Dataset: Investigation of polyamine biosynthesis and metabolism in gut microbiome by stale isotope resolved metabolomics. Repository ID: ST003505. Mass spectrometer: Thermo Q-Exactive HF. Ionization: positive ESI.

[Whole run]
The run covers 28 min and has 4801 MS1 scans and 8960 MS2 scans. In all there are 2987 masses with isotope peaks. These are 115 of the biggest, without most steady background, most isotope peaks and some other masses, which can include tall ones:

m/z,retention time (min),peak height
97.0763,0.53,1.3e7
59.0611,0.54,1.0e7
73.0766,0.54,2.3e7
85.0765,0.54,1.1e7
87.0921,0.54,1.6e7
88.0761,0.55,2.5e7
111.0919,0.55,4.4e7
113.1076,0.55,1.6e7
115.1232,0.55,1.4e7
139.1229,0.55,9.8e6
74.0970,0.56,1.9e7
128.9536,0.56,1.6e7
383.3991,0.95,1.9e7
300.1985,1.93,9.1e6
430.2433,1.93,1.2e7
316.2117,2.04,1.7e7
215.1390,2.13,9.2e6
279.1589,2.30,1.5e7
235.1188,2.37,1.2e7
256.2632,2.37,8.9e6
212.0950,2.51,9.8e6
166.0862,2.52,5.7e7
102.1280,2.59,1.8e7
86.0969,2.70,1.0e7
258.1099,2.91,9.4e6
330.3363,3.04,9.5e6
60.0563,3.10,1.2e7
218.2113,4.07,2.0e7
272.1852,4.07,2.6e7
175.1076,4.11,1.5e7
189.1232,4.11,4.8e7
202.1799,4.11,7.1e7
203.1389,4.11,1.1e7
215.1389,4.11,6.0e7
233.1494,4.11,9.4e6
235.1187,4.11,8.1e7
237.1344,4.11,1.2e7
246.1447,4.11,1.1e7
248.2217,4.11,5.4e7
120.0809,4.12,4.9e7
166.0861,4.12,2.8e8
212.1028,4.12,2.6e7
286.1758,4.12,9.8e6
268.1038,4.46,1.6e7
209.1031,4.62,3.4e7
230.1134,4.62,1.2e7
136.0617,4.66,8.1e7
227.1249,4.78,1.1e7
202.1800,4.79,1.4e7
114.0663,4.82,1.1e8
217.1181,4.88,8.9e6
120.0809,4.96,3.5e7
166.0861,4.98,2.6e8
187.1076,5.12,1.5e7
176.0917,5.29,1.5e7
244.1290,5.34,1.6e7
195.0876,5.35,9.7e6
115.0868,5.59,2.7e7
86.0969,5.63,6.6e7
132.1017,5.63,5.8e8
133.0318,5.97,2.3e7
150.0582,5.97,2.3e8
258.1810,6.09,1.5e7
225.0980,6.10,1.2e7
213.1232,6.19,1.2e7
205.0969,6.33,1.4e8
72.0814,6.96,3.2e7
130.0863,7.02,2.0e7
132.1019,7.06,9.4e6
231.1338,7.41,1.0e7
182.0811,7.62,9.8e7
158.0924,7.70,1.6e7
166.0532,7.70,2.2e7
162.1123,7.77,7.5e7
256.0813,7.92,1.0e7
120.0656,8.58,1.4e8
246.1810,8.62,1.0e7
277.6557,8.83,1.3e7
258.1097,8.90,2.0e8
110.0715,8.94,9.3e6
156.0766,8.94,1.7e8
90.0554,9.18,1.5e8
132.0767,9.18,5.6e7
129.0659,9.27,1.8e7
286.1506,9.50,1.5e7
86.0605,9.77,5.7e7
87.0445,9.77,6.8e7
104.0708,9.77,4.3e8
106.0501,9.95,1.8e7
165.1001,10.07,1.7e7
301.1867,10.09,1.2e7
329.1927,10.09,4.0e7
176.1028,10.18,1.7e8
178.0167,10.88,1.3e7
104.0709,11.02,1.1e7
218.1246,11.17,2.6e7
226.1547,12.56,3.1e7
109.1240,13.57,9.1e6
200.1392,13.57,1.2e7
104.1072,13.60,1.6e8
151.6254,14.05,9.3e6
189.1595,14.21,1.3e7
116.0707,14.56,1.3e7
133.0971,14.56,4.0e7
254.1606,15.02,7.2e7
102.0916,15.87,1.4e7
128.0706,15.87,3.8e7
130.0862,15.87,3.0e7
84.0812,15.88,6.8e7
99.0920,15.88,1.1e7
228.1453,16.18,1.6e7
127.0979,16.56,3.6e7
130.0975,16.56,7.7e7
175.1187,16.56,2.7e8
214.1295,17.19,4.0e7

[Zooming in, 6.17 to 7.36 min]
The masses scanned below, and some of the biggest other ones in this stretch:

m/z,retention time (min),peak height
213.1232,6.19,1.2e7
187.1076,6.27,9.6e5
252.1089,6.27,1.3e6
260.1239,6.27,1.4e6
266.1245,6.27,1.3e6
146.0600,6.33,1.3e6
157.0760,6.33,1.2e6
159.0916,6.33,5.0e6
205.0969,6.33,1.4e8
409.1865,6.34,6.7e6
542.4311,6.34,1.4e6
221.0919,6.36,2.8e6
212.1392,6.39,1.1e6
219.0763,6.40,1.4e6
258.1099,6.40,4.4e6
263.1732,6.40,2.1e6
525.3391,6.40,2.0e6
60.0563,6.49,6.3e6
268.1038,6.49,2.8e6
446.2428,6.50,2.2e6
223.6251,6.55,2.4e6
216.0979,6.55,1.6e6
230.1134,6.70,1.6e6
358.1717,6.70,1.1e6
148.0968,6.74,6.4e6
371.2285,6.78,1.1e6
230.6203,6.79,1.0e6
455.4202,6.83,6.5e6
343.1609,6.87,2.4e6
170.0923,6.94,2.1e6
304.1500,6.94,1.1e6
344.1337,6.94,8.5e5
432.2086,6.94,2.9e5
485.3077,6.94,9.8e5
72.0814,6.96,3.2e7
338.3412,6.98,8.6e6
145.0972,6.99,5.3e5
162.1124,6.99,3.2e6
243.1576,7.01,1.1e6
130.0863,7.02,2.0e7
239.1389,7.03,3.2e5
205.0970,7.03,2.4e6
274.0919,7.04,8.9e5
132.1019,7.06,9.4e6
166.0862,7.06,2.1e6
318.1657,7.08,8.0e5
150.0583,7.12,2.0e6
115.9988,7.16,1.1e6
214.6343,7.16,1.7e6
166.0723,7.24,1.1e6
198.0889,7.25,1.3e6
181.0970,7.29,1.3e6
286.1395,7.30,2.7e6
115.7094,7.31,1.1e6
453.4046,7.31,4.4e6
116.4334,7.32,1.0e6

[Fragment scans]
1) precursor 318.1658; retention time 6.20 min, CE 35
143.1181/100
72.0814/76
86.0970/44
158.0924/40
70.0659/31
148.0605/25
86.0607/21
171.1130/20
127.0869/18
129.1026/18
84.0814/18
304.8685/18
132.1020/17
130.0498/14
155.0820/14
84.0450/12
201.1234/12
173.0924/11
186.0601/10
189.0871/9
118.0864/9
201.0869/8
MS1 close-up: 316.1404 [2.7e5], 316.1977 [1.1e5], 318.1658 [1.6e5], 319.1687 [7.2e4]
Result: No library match. No formula scored well. Low-mass fragments fit 173.0924 C7H13N2O3+, 171.1130 C8H15N2O2+, 158.0924 C6H12N3O2+, 155.0820 C7H11N2O2+, 143.1181 C7H15N2O+, 132.1020 C6H14NO2+, 130.0498 C5H8NO3+, 129.1026 C6H13N2O+, 127.0869 C6H11N2O+, 118.0864 C5H12NO2+, 86.0970 C5H12N+, 86.0607 C4H8NO+, 84.0814 C5H10N+, 84.0450 C4H6NO+, 72.0814 C4H10N+. Commonly read as 86.0970 (leucine or isoleucine immonium), 84.0814 (lysine or pipecolate immonium), though other structures fit.

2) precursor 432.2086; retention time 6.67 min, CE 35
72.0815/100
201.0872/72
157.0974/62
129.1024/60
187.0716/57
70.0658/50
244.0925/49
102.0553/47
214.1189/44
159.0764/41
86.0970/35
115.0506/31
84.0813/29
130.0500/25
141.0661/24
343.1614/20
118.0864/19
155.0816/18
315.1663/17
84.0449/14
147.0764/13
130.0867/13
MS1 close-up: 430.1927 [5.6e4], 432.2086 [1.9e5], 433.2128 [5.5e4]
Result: Ion C17H30N5O8+, likely [M+H]+ of C17H29N5O8; structure open. (p = 0.96). Likely class: Polypeptides.
Peaks:
- 70.0658 = C4H8N+
- 72.0815 = C4H10N+
- 84.0449 = C4H6NO+
- 84.0813 = C5H10N+
- 86.0970 = C5H12N+
- 102.0553 = C4H8NO2+
- 115.0506 = C4H7N2O2+
- 118.0864 = C5H12NO2+
- 129.1024 = C6H13N2O+
- 130.0500 = C5H8NO3+
- 130.0867 = C6H12NO2+
- 141.0661 = C6H9N2O2+
- 147.0764 = C5H11N2O3+
- 155.0816 = C7H11N2O2+
- 157.0974 = C7H13N2O2+
- 159.0764 = C6H11N2O3+
- 187.0716 = C7H11N2O4+
- 201.0872 = C8H13N2O4+
- 214.1189 = C9H16N3O3+
- 244.0925 = C9H14N3O5+
- 315.1663 = C13H23N4O5+
- 343.1614 = C14H23N4O6+ loss of C3H7NO2
Candidates for C17H29N5O8 [M+H]+, with the chance of each:
- CC(NC(=O)C(CCC(=O)O)NC(=O)CNC(=O)CNC(=O)C(N)C(C)C)C(=O)O (in silico) 0.12
- something else 0.88

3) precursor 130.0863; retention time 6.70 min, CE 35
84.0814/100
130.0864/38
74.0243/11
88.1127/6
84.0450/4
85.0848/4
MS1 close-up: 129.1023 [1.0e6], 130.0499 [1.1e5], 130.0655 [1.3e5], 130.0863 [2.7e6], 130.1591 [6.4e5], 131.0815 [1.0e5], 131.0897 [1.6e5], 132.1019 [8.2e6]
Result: Ion formula C6H12NO2+; adduct and structure open. (p = 1.00). Likely class: Carboxylic acids and derivatives.
Peaks:
- 74.0243 = C2H4NO2+ loss of C4H8
- 84.0450 = C4H6NO+ loss of C2H6O
- 84.0814 = C5H10N+ loss of CH2O2
- 130.0864 = C6H12NO2+ precursor

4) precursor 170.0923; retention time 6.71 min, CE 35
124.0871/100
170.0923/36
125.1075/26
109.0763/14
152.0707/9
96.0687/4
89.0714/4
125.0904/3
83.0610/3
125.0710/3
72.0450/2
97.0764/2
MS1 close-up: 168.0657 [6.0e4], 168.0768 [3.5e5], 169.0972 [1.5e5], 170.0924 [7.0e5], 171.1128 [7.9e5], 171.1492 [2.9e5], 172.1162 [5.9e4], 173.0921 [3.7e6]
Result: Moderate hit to 1-Methyl-L-histidine, Cn1cnc(CC(N)C(=O)O)c1; C7H11N3O2 as [M+H]+. The formula is firmer than the structure. Ambiguous: 3-methylhistidine (Cn1cncc1CC(N)C(=O)O) fits too. Belongs to Organic acids and derivatives > Carboxylic acids and derivatives.
Peaks:
- 72.0450 = C3H6NO+ loss of C4H6N2O
- 83.0610 = C4H7N2+ loss of C3H5NO2
- 89.0714 = C3H9N2O+ loss of C4H3NO
- 97.0764 = C5H9N2+ loss of C2H3NO2
- 109.0763 = C6H9N2+ loss of CH3NO2
- 124.0871 = C6H10N3+ loss of CH2O2
- 125.0710 = C6H9N2O+ loss of CH3NO
- 170.0923 = C7H12N3O2+ precursor

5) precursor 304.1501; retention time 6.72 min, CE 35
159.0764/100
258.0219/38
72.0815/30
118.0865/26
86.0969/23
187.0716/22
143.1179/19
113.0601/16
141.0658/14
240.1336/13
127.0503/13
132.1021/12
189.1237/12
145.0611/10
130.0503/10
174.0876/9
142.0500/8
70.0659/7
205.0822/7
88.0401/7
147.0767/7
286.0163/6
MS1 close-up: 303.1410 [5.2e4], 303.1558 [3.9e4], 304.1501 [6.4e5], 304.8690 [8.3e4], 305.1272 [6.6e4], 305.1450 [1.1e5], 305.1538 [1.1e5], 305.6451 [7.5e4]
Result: Ion C12H22N3O6+, likely [M+H]+ of C12H21N3O6; structure open. (p = 0.98).
Peaks:
- 70.0659 = C4H8N+
- 72.0815 = C4H10N+
- 86.0969 = C5H12N+
- 88.0401 = C3H6NO2+
- 113.0601 = C6H9O2+
- 118.0865 = C5H12NO2+
- 127.0503 = C5H7N2O2+
- 130.0503 = C5H8NO3+
- 132.1021 = C6H14NO2+
- 141.0658 = C6H9N2O2+
- 142.0500 = C6H8NO3+
- 143.1179 = C7H15N2O+
- 145.0611 = C5H9N2O3+
- 147.0767 = C5H11N2O3+
- 159.0764 = C6H11N2O3+
- 174.0876 = C6H12N3O3+
- 187.0716 = C7H11N2O4+
- 189.1237 = C8H17N2O3+
- 205.0822 = C7H13N2O5+ loss of C5H9NO

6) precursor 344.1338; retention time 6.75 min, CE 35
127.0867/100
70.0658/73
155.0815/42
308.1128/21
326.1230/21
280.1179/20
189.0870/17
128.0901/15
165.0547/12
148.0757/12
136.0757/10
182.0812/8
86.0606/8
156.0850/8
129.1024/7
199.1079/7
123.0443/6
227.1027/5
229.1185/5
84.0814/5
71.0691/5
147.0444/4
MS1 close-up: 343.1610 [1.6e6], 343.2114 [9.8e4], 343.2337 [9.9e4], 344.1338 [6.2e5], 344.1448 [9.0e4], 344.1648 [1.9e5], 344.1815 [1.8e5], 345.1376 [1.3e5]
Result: Best ion formula, uncertain: C15H22NO8+. Some main peaks are unassigned, so the spectrum may be mixed.

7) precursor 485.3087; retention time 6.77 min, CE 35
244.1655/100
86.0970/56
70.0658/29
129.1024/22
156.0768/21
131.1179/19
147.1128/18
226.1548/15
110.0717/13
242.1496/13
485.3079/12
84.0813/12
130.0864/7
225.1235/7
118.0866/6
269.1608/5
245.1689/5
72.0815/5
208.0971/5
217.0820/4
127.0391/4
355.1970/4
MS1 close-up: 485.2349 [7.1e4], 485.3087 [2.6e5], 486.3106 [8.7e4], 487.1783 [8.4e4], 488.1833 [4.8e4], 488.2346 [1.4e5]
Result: Ion C22H41N6O6+, likely [M+H]+ of C22H40N6O6; structure open. (p = 0.98). Likely class: Polypeptides.
Peaks:
- 70.0658 = C4H8N+
- 72.0815 = C4H10N+
- 84.0813 = C5H10N+
- 86.0970 = C5H12N+
- 110.0717 = C5H8N3+
- 118.0866 = C5H12NO2+
- 127.0391 = C6H7O3+
- 129.1024 = C6H13N2O+
- 130.0864 = C6H12NO2+
- 131.1179 = C6H15N2O+
- 147.1128 = C6H15N2O2+
- 156.0768 = C6H10N3O2+
- 208.0971 = C11H14NO3+
- 217.0820 = C8H13N2O5+
- 225.1235 = C11H17N2O3+
- 226.1548 = C11H20N3O2+
- 244.1655 = C11H22N3O3+
- 269.1608 = C12H21N4O3+
- 485.3079 = C22H41N6O6+ precursor
Candidates for C22H40N6O6 [M+H]+, with the chance of each:
- CC(C)CC(N)C(=O)NC(CCC(N)=O)C(=O)N1CCCC1C(=O)NC(CCCCN)C(=O)O (in silico) 0.16
- CCC(C)C(N)C(=O)NC(CCC(N)=O)C(=O)N1CCCC1C(=O)NC(CCCCN)C(=O)O (in silico) 0.05
- something else 0.79

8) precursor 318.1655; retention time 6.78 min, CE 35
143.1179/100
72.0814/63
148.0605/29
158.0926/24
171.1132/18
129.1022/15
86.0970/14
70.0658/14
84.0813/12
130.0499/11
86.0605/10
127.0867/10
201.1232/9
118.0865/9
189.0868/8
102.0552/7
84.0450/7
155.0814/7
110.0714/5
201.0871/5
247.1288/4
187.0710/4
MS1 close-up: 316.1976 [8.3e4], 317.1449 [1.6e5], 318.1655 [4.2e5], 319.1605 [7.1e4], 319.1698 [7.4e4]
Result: Ion C13H24N3O6+, likely [M+H]+ of C13H23N3O6; structure open. (p = 0.99). Likely class: Polypeptides.
Peaks:
- 70.0658 = C4H8N+
- 72.0814 = C4H10N+
- 84.0450 = C4H6NO+
- 84.0813 = C5H10N+
- 86.0605 = C4H8NO+
- 86.0970 = C5H12N+
- 102.0552 = C4H8NO2+
- 110.0714 = C5H8N3+
- 118.0865 = C5H12NO2+
- 127.0867 = C6H11N2O+
- 129.1022 = C6H13N2O+
- 130.0499 = C5H8NO3+
- 143.1179 = C7H15N2O+
- 148.0605 = C5H10NO4+
- 155.0814 = C7H11N2O2+
- 158.0926 = C6H12N3O2+
- 171.1132 = C8H15N2O2+
- 189.0868 = C7H13N2O4+
- 201.0871 = C8H13N2O4+
- 201.1232 = C9H17N2O3+
- 247.1288 = C10H19N2O5+ loss of C3H5NO
Candidates for C13H23N3O6 [M+H]+, with the chance of each:
- Ala-Val-Glu, CC(N)C(=O)NC(C(=O)NC(CCC(=O)O)C(=O)O)C(C)C 0.11
- something else 0.89

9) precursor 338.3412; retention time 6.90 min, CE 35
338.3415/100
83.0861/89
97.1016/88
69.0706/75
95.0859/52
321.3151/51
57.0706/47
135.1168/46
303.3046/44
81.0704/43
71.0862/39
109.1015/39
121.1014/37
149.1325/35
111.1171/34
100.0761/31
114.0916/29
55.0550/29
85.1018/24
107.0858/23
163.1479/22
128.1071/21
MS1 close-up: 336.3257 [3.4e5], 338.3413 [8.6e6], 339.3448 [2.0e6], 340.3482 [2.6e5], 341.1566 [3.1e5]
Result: Ion formula C22H44NO+; adduct and structure open. (p = 1.00). Likely class: Fatty Acyls.
Peaks:
- 55.0550 = C4H7+
- 57.0706 = C4H9+
- 69.0706 = C5H9+
- 71.0862 = C5H11+
- 81.0704 = C6H9+
- 83.0861 = C6H11+
- 85.1018 = C6H13+
- 95.0859 = C7H11+
- 97.1016 = C7H13+
- 100.0761 = C5H10NO+
- 107.0858 = C8H11+
- 109.1015 = C8H13+
- 111.1171 = C8H15+
- 114.0916 = C6H12NO+
- 121.1014 = C9H13+
- 128.1071 = C7H14NO+
- 135.1168 = C10H15+
- 149.1325 = C11H17+
- 163.1479 = C12H19+
- 303.3046 = C22H39+ loss of H2O + NH3
- 321.3151 = C22H41O+ loss of NH3
- 338.3415 = C22H44NO+ precursor

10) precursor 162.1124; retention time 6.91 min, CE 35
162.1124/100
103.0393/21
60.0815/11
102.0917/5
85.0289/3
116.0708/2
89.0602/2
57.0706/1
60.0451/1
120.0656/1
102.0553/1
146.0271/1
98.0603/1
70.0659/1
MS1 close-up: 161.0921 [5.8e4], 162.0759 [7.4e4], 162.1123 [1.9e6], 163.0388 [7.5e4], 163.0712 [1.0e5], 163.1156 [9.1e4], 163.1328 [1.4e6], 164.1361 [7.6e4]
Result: Ion formula C7H16NO3+; adduct and structure open. (p = 1.00).
Peaks:
- 57.0706 = C4H9+
- 60.0451 = C2H6NO+
- 60.0815 = C3H10N+
- 85.0289 = C4H5O2+
- 89.0602 = C4H9O2+ loss of C3H7NO
- 102.0917 = C5H12NO+ loss of C2H4O2
- 103.0393 = C4H7O3+ loss of C3H9N
- 116.0708 = C5H10NO2+ loss of C2H6O
- 162.1124 = C7H16NO3+ precursor

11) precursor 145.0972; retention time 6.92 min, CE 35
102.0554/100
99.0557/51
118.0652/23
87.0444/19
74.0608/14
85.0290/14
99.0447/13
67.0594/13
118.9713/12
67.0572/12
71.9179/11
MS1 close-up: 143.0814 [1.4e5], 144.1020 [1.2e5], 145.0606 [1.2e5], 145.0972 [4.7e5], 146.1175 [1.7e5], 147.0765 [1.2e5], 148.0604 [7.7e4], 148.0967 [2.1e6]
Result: Ion formula C6H13N2O2+; adduct and structure open. (p = 0.97).
Peaks:
- 74.0608 = C3H8NO+ loss of C3H5NO
- 85.0290 = C4H5O2+ loss of C2H8N2
- 87.0444 = C4H7O2+ loss of C2H6N2
- 99.0447 = C5H7O2+ loss of CH6N2
- 99.0557 = C4H7N2O+ loss of C2H6O
- 102.0554 = C4H8NO2+ loss of C2H5N

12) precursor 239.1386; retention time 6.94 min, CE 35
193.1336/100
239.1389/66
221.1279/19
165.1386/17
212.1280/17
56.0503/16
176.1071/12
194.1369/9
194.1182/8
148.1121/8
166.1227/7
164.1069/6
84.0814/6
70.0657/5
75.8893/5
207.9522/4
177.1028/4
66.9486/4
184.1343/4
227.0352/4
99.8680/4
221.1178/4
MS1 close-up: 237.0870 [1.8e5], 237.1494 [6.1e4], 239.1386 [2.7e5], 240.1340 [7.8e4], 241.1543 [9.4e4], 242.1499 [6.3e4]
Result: Ion formula C12H19N2O3+; adduct and structure open. (p = 0.98). Likely class: Carboxylic acids and derivatives.
Peaks:
- 56.0503 = C3H6N+
- 70.0657 = C4H8N+
- 84.0814 = C5H10N+
- 148.1121 = C10H14N+ loss of C2H5NO3
- 164.1069 = C10H14NO+ loss of C2H5NO2
- 165.1386 = C10H17N2+ loss of C2H2O3
- 166.1227 = C10H16NO+ loss of C2H3NO2
- 176.1071 = C11H14NO+ loss of CH5NO2
- 177.1028 = C10H13N2O+ loss of C2H6O2
- 184.1343 = C10H18NO2+ loss of C2HNO
- 193.1336 = C11H17N2O+ loss of CH2O2
- 194.1182 = C11H16NO2+ loss of CH3NO
- 212.1280 = C11H18NO3+ loss of HCN
- 239.1389 = C12H19N2O3+ precursor
Candidates for C12H18N2O3 [M+H]+, with the chance of each:
- O=C(O)C1C2CNCC(C2)C2CCCC(=O)N21 0.04
- 2-amino-6-(2-formyl-5-methylpyrrol-1-yl)hexanoic acid, Cc1ccc(C=O)n1CCCCC(N)C(=O)O (in silico) 0.04
- O=C(O)C1CC2(CN1)CC1(CCCC1)NC2=O 0.03
- something else 0.89

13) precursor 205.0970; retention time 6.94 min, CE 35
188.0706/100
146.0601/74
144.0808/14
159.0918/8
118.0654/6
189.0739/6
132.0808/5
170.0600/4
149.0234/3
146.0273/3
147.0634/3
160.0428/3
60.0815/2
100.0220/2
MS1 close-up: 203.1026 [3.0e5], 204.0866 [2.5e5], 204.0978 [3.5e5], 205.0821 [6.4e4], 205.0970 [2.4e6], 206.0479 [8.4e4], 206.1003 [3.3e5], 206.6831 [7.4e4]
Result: C11H12N2O2, seen as [M+H]+. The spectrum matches Tryptophan, NC(Cc1c[nH]c2ccccc12)C(=O)O (MSI level 2). The spectrum does not separate it from O=C(O)CNCc1c[nH]c2ccccc12. Compound class: Organoheterocyclic compounds > Indoles and derivatives.
Peaks:
- 118.0654 = C8H8N+ loss of C3H5NO2
- 132.0808 = C9H10N+ loss of C2H3NO2
- 144.0808 = C10H10N+ loss of CH3NO2
- 146.0601 = C9H8NO+ loss of C2H5NO
- 159.0918 = C10H11N2+ loss of CH2O2
- 170.0600 = C11H8NO+ loss of H2O + NH3
- 188.0706 = C11H10NO2+ loss of NH3

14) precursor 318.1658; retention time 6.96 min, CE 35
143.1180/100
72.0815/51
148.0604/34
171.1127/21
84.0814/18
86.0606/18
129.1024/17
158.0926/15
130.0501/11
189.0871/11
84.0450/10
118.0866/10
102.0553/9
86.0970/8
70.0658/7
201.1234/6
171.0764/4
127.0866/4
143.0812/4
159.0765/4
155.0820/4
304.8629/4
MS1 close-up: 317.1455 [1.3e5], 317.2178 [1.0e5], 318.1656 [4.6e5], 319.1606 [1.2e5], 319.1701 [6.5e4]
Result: Ion C13H24N3O6+, likely [M+H]+ of C13H23N3O6; structure open. (p = 0.96). Likely class: Polypeptides.
Peaks:
- 70.0658 = C4H8N+
- 72.0815 = C4H10N+
- 84.0450 = C4H6NO+
- 84.0814 = C5H10N+
- 86.0606 = C4H8NO+
- 86.0970 = C5H12N+
- 102.0553 = C4H8NO2+
- 118.0866 = C5H12NO2+
- 127.0866 = C6H11N2O+
- 129.1024 = C6H13N2O+
- 130.0501 = C5H8NO3+
- 143.1180 = C7H15N2O+
- 148.0604 = C5H10NO4+
- 158.0926 = C6H12N3O2+
- 171.0764 = C7H11N2O3+
- 171.1127 = C8H15N2O2+
- 189.0871 = C7H13N2O4+
- 201.1234 = C9H17N2O3+

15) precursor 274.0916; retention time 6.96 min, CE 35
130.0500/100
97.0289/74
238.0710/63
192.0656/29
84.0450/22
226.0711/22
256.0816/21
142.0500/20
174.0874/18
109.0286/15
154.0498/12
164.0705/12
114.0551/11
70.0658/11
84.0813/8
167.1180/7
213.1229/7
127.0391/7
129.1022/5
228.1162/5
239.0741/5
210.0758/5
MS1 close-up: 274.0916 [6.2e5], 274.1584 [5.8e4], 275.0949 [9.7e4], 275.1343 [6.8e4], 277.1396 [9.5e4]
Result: Ion formula C11H16NO7+; adduct and structure open. (p = 0.99). Likely class: Carboxylic acids and derivatives.
Peaks:
- 70.0658 = C4H8N+
- 84.0450 = C4H6NO+
- 84.0813 = C5H10N+
- 97.0289 = C5H5O2+
- 109.0286 = C6H5O2+
- 114.0551 = C5H8NO2+
- 127.0391 = C6H7O3+
- 130.0500 = C5H8NO3+
- 142.0500 = C6H8NO3+
- 154.0498 = C7H8NO3+
- 164.0705 = C9H10NO2+
- 192.0656 = C10H10NO3+
- 210.0758 = C10H12NO4+ loss of CH2O2 + H2O
- 226.0711 = C10H12NO5+ loss of CH4O2
- 238.0710 = C11H12NO5+ loss of 2 H2O
- 256.0816 = C11H14NO6+ loss of H2O
Candidates for C11H17NO8 [M+H-H2O]+, with the chance of each:
- N-Fructosyl pyroglutamate, O=C(O)C1CCC(=O)N1CC1(O)OC(CO)C(O)C1O 0.12
- O=C(O)C1CCC(=O)N1CC1(O)OCC(O)C(O)C1O 0.07
- O=C(CN1C(=O)CCC1C(=O)O)C(O)C(O)C(O)CO 0.04
- something else 0.77

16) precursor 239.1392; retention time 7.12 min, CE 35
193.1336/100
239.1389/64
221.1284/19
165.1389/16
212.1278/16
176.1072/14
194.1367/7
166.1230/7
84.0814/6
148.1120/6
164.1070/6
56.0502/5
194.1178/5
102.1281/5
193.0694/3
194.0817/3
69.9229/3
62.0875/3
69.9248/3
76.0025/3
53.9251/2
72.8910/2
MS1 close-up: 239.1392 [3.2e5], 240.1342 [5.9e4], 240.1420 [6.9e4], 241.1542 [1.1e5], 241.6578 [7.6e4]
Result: Ion formula C12H19N2O3+; adduct and structure open. (p = 0.98). Likely class: Carboxylic acids and derivatives.
Peaks:
- 56.0502 = C3H6N+
- 84.0814 = C5H10N+
- 102.1281 = C6H16N+
- 148.1120 = C10H14N+ loss of C2H5NO3
- 164.1070 = C10H14NO+ loss of C2H5NO2
- 165.1389 = C10H17N2+ loss of C2H2O3
- 166.1230 = C10H16NO+ loss of C2H3NO2
- 176.1072 = C11H14NO+ loss of CH5NO2
- 193.1336 = C11H17N2O+ loss of CH2O2
- 194.1178 = C11H16NO2+ loss of CH3NO
- 212.1278 = C11H18NO3+ loss of HCN
- 221.1284 = C12H17N2O2+ loss of H2O
- 239.1389 = C12H19N2O3+ precursor
Candidates for C12H18N2O3 [M+H]+, with the chance of each:
- O=C(O)C1C2CNCC(C2)C2CCCC(=O)N21 0.04
- 2-amino-6-(2-formyl-5-methylpyrrol-1-yl)hexanoic acid, Cc1ccc(C=O)n1CCCCC(N)C(=O)O (in silico) 0.04
- O=C(O)C1CC2(CN1)CC1(CCCC1)NC2=O 0.03
- something else 0.89

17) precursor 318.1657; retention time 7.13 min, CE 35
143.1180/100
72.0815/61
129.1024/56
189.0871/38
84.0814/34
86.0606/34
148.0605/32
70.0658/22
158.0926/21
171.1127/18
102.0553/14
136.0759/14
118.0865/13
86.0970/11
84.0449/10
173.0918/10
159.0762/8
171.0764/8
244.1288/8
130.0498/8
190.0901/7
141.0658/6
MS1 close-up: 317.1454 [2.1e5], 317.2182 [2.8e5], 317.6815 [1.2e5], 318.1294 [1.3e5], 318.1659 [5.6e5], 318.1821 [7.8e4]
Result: Ion C13H24N3O6+, likely [M+H]+ of C13H23N3O6; structure open. (p = 0.99). Likely class: Polypeptides.
Peaks:
- 70.0658 = C4H8N+
- 72.0815 = C4H10N+
- 84.0449 = C4H6NO+
- 84.0814 = C5H10N+
- 86.0606 = C4H8NO+
- 86.0970 = C5H12N+
- 102.0553 = C4H8NO2+
- 118.0865 = C5H12NO2+
- 129.1024 = C6H13N2O+
- 130.0498 = C5H8NO3+
- 136.0759 = C8H10NO+
- 141.0658 = C6H9N2O2+
- 143.1180 = C7H15N2O+
- 148.0605 = C5H10NO4+
- 158.0926 = C6H12N3O2+
- 159.0762 = C6H11N2O3+
- 171.0764 = C7H11N2O3+
- 171.1127 = C8H15N2O2+
- 173.0918 = C7H13N2O3+
- 189.0871 = C7H13N2O4+
Candidates for C13H23N3O6 [M+H]+, with the chance of each:
- Ala-Val-Glu, CC(N)C(=O)NC(C(=O)NC(CCC(=O)O)C(=O)O)C(C)C 0.11
- something else 0.89

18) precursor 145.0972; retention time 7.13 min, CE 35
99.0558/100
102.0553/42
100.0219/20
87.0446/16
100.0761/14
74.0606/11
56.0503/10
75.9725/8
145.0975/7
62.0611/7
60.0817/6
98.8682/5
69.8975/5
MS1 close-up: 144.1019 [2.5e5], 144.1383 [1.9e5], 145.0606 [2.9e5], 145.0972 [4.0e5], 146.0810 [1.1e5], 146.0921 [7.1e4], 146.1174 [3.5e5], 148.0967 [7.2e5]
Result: Ion formula C6H13N2O2+; adduct and structure open. (p = 0.97).
Peaks:
- 56.0503 = C3H6N+ loss of C3H7NO2
- 60.0817 = C3H10N+ loss of C3H3NO2
- 62.0611 = C2H8NO+ loss of C4H5NO
- 74.0606 = C3H8NO+ loss of C3H5NO
- 87.0446 = C4H7O2+ loss of C2H6N2
- 99.0558 = C4H7N2O+ loss of C2H6O
- 100.0761 = C5H10NO+ loss of CH3NO
- 102.0553 = C4H8NO2+ loss of C2H5N
- 145.0975 = C6H13N2O2+ precursor

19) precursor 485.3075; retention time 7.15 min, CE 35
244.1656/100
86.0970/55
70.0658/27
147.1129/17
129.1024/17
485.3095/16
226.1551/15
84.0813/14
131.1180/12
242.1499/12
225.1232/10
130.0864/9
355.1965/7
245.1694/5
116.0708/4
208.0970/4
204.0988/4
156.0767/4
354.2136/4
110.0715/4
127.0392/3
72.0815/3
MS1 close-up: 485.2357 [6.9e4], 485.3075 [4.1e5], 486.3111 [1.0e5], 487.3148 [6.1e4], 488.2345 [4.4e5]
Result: Ion C22H41N6O6+, likely [M+H]+ of C22H40N6O6; structure open. (p = 0.96). Likely class: Polypeptides.
Peaks:
- 70.0658 = C4H8N+
- 84.0813 = C5H10N+
- 86.0970 = C5H12N+
- 116.0708 = C5H10NO2+
- 129.1024 = C6H13N2O+
- 130.0864 = C6H12NO2+
- 131.1180 = C6H15N2O+
- 147.1129 = C6H15N2O2+
- 156.0767 = C6H10N3O2+
- 204.0988 = C7H14N3O4+
- 208.0970 = C11H14NO3+
- 225.1232 = C11H17N2O3+
- 226.1551 = C11H20N3O2+
- 242.1499 = C11H20N3O3+
- 244.1656 = C11H22N3O3+
- 485.3095 = C22H41N6O6+ precursor
Candidates for C22H40N6O6 [M+H]+, with the chance of each:
- CCC(C)C(N)C(=O)NC(CCC(N)=O)C(=O)N1CCCC1C(=O)NC(CCCCN)C(=O)O (in silico) 0.17
- CC(C)CC(N)C(=O)NC(CCC(N)=O)C(=O)N1CCCC1C(=O)NC(CCCCN)C(=O)O (in silico) 0.03
- something else 0.80

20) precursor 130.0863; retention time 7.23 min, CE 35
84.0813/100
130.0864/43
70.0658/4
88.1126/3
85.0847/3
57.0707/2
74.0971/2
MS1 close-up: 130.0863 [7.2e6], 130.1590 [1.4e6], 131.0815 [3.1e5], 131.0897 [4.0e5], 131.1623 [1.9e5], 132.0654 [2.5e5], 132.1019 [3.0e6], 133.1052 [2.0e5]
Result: Ion formula C6H12NO2+; adduct and structure open. (p = 1.00). Likely class: Carboxylic acids and derivatives. Possibly formed in the source.
Peaks:
- 70.0658 = C4H8N+ loss of C2H4O2
- 84.0813 = C5H10N+ loss of CH2O2
- 130.0864 = C6H12NO2+ precursor

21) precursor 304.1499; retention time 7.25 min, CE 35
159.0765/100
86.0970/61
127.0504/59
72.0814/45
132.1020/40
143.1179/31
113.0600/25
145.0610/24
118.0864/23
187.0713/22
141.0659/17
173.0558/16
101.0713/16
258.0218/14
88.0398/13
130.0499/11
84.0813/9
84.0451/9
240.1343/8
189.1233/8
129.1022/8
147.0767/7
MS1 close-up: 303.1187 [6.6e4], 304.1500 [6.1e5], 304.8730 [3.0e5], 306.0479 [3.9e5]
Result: Ion C12H22N3O6+, likely [M+H]+ of C12H21N3O6; structure open. (p = 0.99).
Peaks:
- 72.0814 = C4H10N+
- 84.0451 = C4H6NO+
- 84.0813 = C5H10N+
- 86.0970 = C5H12N+
- 88.0398 = C3H6NO2+
- 101.0713 = C4H9N2O+
- 113.0600 = C6H9O2+
- 118.0864 = C5H12NO2+
- 127.0504 = C5H7N2O2+
- 129.1022 = C6H13N2O+
- 130.0499 = C5H8NO3+
- 132.1020 = C6H14NO2+
- 141.0659 = C6H9N2O2+
- 143.1179 = C7H15N2O+
- 145.0610 = C5H9N2O3+
- 147.0767 = C5H11N2O3+
- 159.0765 = C6H11N2O3+
- 173.0558 = C6H9N2O4+
- 187.0713 = C7H11N2O4+
- 189.1233 = C8H17N2O3+
- 240.1343 = C11H18N3O3+ loss of CH2O2 + H2O

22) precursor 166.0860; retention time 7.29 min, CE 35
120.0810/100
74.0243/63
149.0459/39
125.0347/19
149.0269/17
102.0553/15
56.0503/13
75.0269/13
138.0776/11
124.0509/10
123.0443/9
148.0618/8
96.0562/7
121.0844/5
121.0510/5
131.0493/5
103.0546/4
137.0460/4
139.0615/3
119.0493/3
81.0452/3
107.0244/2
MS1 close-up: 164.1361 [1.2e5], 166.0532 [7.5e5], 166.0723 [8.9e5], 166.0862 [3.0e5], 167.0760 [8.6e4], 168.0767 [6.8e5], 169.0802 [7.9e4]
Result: Ion formula C9H12NO2+; adduct and structure open. (p = 1.00).
Peaks:
- 56.0503 = C3H6N+
- 74.0243 = C2H4NO2+ loss of C7H8
- 102.0553 = C4H8NO2+ loss of C5H4
- 120.0810 = C8H10N+ loss of CH2O2
- 123.0443 = C7H7O2+ loss of C2H5N
- 131.0493 = C9H7O+ loss of H2O + NH3
Candidates for C9H11NO2 [M+H]+, with the chance of each:
- Phenylalanine, NC(Cc1ccccc1)C(=O)O 0.19
- 2,3,4,5-tetrahydro-1H-isoindole-1-carboxylic acid, O=C(O)C1NCC2=C1C=CCC2 0.03
- something else 0.78

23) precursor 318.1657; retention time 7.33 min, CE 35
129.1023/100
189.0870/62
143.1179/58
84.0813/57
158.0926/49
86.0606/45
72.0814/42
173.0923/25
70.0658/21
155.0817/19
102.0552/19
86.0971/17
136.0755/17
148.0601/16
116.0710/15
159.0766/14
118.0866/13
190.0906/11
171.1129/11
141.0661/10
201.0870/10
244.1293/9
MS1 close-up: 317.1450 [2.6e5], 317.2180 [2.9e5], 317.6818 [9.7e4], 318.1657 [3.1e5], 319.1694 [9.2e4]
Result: Ion C13H24N3O6+, likely [M+H]+ of C13H23N3O6; structure open. (p = 0.97). Likely class: Polypeptides.
Peaks:
- 70.0658 = C4H8N+
- 72.0814 = C4H10N+
- 84.0813 = C5H10N+
- 86.0606 = C4H8NO+
- 86.0971 = C5H12N+
- 102.0552 = C4H8NO2+
- 116.0710 = C5H10NO2+
- 118.0866 = C5H12NO2+
- 129.1023 = C6H13N2O+
- 136.0755 = C8H10NO+
- 141.0661 = C6H9N2O2+
- 143.1179 = C7H15N2O+
- 148.0601 = C5H10NO4+
- 155.0817 = C7H11N2O2+
- 158.0926 = C6H12N3O2+
- 159.0766 = C6H11N2O3+
- 171.1129 = C8H15N2O2+
- 173.0923 = C7H13N2O3+
- 189.0870 = C7H13N2O4+
- 201.0870 = C8H13N2O4+
- 244.1293 = C10H18N3O4+ loss of C3H6O2
Candidates for C13H23N3O6 [M+H]+, with the chance of each:
- Ala-Val-Glu, CC(N)C(=O)NC(C(=O)NC(CCC(=O)O)C(=O)O)C(C)C 0.11
- something else 0.89

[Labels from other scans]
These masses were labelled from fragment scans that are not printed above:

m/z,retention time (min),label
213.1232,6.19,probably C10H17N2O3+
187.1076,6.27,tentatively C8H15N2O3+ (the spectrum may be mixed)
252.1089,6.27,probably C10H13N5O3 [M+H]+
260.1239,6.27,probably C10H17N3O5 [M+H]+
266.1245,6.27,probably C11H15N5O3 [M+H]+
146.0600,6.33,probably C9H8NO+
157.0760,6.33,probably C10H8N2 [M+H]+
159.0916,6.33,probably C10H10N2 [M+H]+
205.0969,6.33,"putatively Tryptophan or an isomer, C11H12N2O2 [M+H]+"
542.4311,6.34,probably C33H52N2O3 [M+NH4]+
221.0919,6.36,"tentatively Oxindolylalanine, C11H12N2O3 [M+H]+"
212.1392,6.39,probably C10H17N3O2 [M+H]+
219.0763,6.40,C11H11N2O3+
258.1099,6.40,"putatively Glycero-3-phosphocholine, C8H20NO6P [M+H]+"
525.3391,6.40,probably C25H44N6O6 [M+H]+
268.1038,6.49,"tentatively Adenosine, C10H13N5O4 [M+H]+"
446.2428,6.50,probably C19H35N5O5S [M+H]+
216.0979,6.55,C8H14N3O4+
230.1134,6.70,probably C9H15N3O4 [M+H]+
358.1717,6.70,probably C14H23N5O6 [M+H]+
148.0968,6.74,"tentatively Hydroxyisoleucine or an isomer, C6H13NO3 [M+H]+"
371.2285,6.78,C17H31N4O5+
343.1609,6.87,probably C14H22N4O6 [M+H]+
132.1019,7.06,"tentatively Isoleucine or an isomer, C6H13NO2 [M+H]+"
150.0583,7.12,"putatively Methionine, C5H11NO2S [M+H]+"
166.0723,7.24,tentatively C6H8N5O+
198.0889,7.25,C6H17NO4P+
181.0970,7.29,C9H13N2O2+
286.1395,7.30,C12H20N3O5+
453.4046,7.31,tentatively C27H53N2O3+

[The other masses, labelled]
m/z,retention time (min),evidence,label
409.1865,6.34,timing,probably [2M+H]+ of the molecule that gives 205.0969 (putatively Tryptophan or an isomer)
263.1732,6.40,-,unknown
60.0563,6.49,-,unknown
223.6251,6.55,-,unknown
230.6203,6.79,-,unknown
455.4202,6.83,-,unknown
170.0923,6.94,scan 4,"tentatively 1-Methyl-L-histidine or an isomer, C7H11N3O2 [M+H]+"
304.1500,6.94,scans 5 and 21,probably C12H21N3O6 [M+H]+
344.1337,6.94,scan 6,tentatively C15H22NO8+ (the spectrum may be mixed)
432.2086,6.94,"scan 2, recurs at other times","probably C17H29N5O8 [M+H]+ (perhaps background, or a peak's tail)"
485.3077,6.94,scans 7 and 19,probably C22H40N6O6 [M+H]+
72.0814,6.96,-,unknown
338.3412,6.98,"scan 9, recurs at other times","C22H44NO+ (perhaps background, or a peak's tail)"
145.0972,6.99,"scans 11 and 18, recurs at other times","C6H13N2O2+ (perhaps background, or a peak's tail)"
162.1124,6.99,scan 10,C7H16NO3+
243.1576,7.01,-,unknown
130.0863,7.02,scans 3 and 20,C6H12NO2+
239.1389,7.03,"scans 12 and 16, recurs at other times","C12H19N2O3+ (perhaps background, or a peak's tail)"
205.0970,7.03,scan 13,"putatively Tryptophan or an isomer, C11H12N2O2 [M+H]+"
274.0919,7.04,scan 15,C11H16NO7+
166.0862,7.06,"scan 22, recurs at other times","C9H12NO2+ (perhaps background, or a peak's tail)"
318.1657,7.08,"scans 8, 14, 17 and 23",probably C13H23N3O6 [M+H]+
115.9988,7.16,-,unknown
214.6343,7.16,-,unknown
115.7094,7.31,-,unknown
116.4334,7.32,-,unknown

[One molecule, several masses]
- At 6.33 min, 2 masses probably come from one molecule, putatively Tryptophan or an isomer (C11H12N2O2): 205.0969 [M+H]+ and 409.1865 [2M+H]+.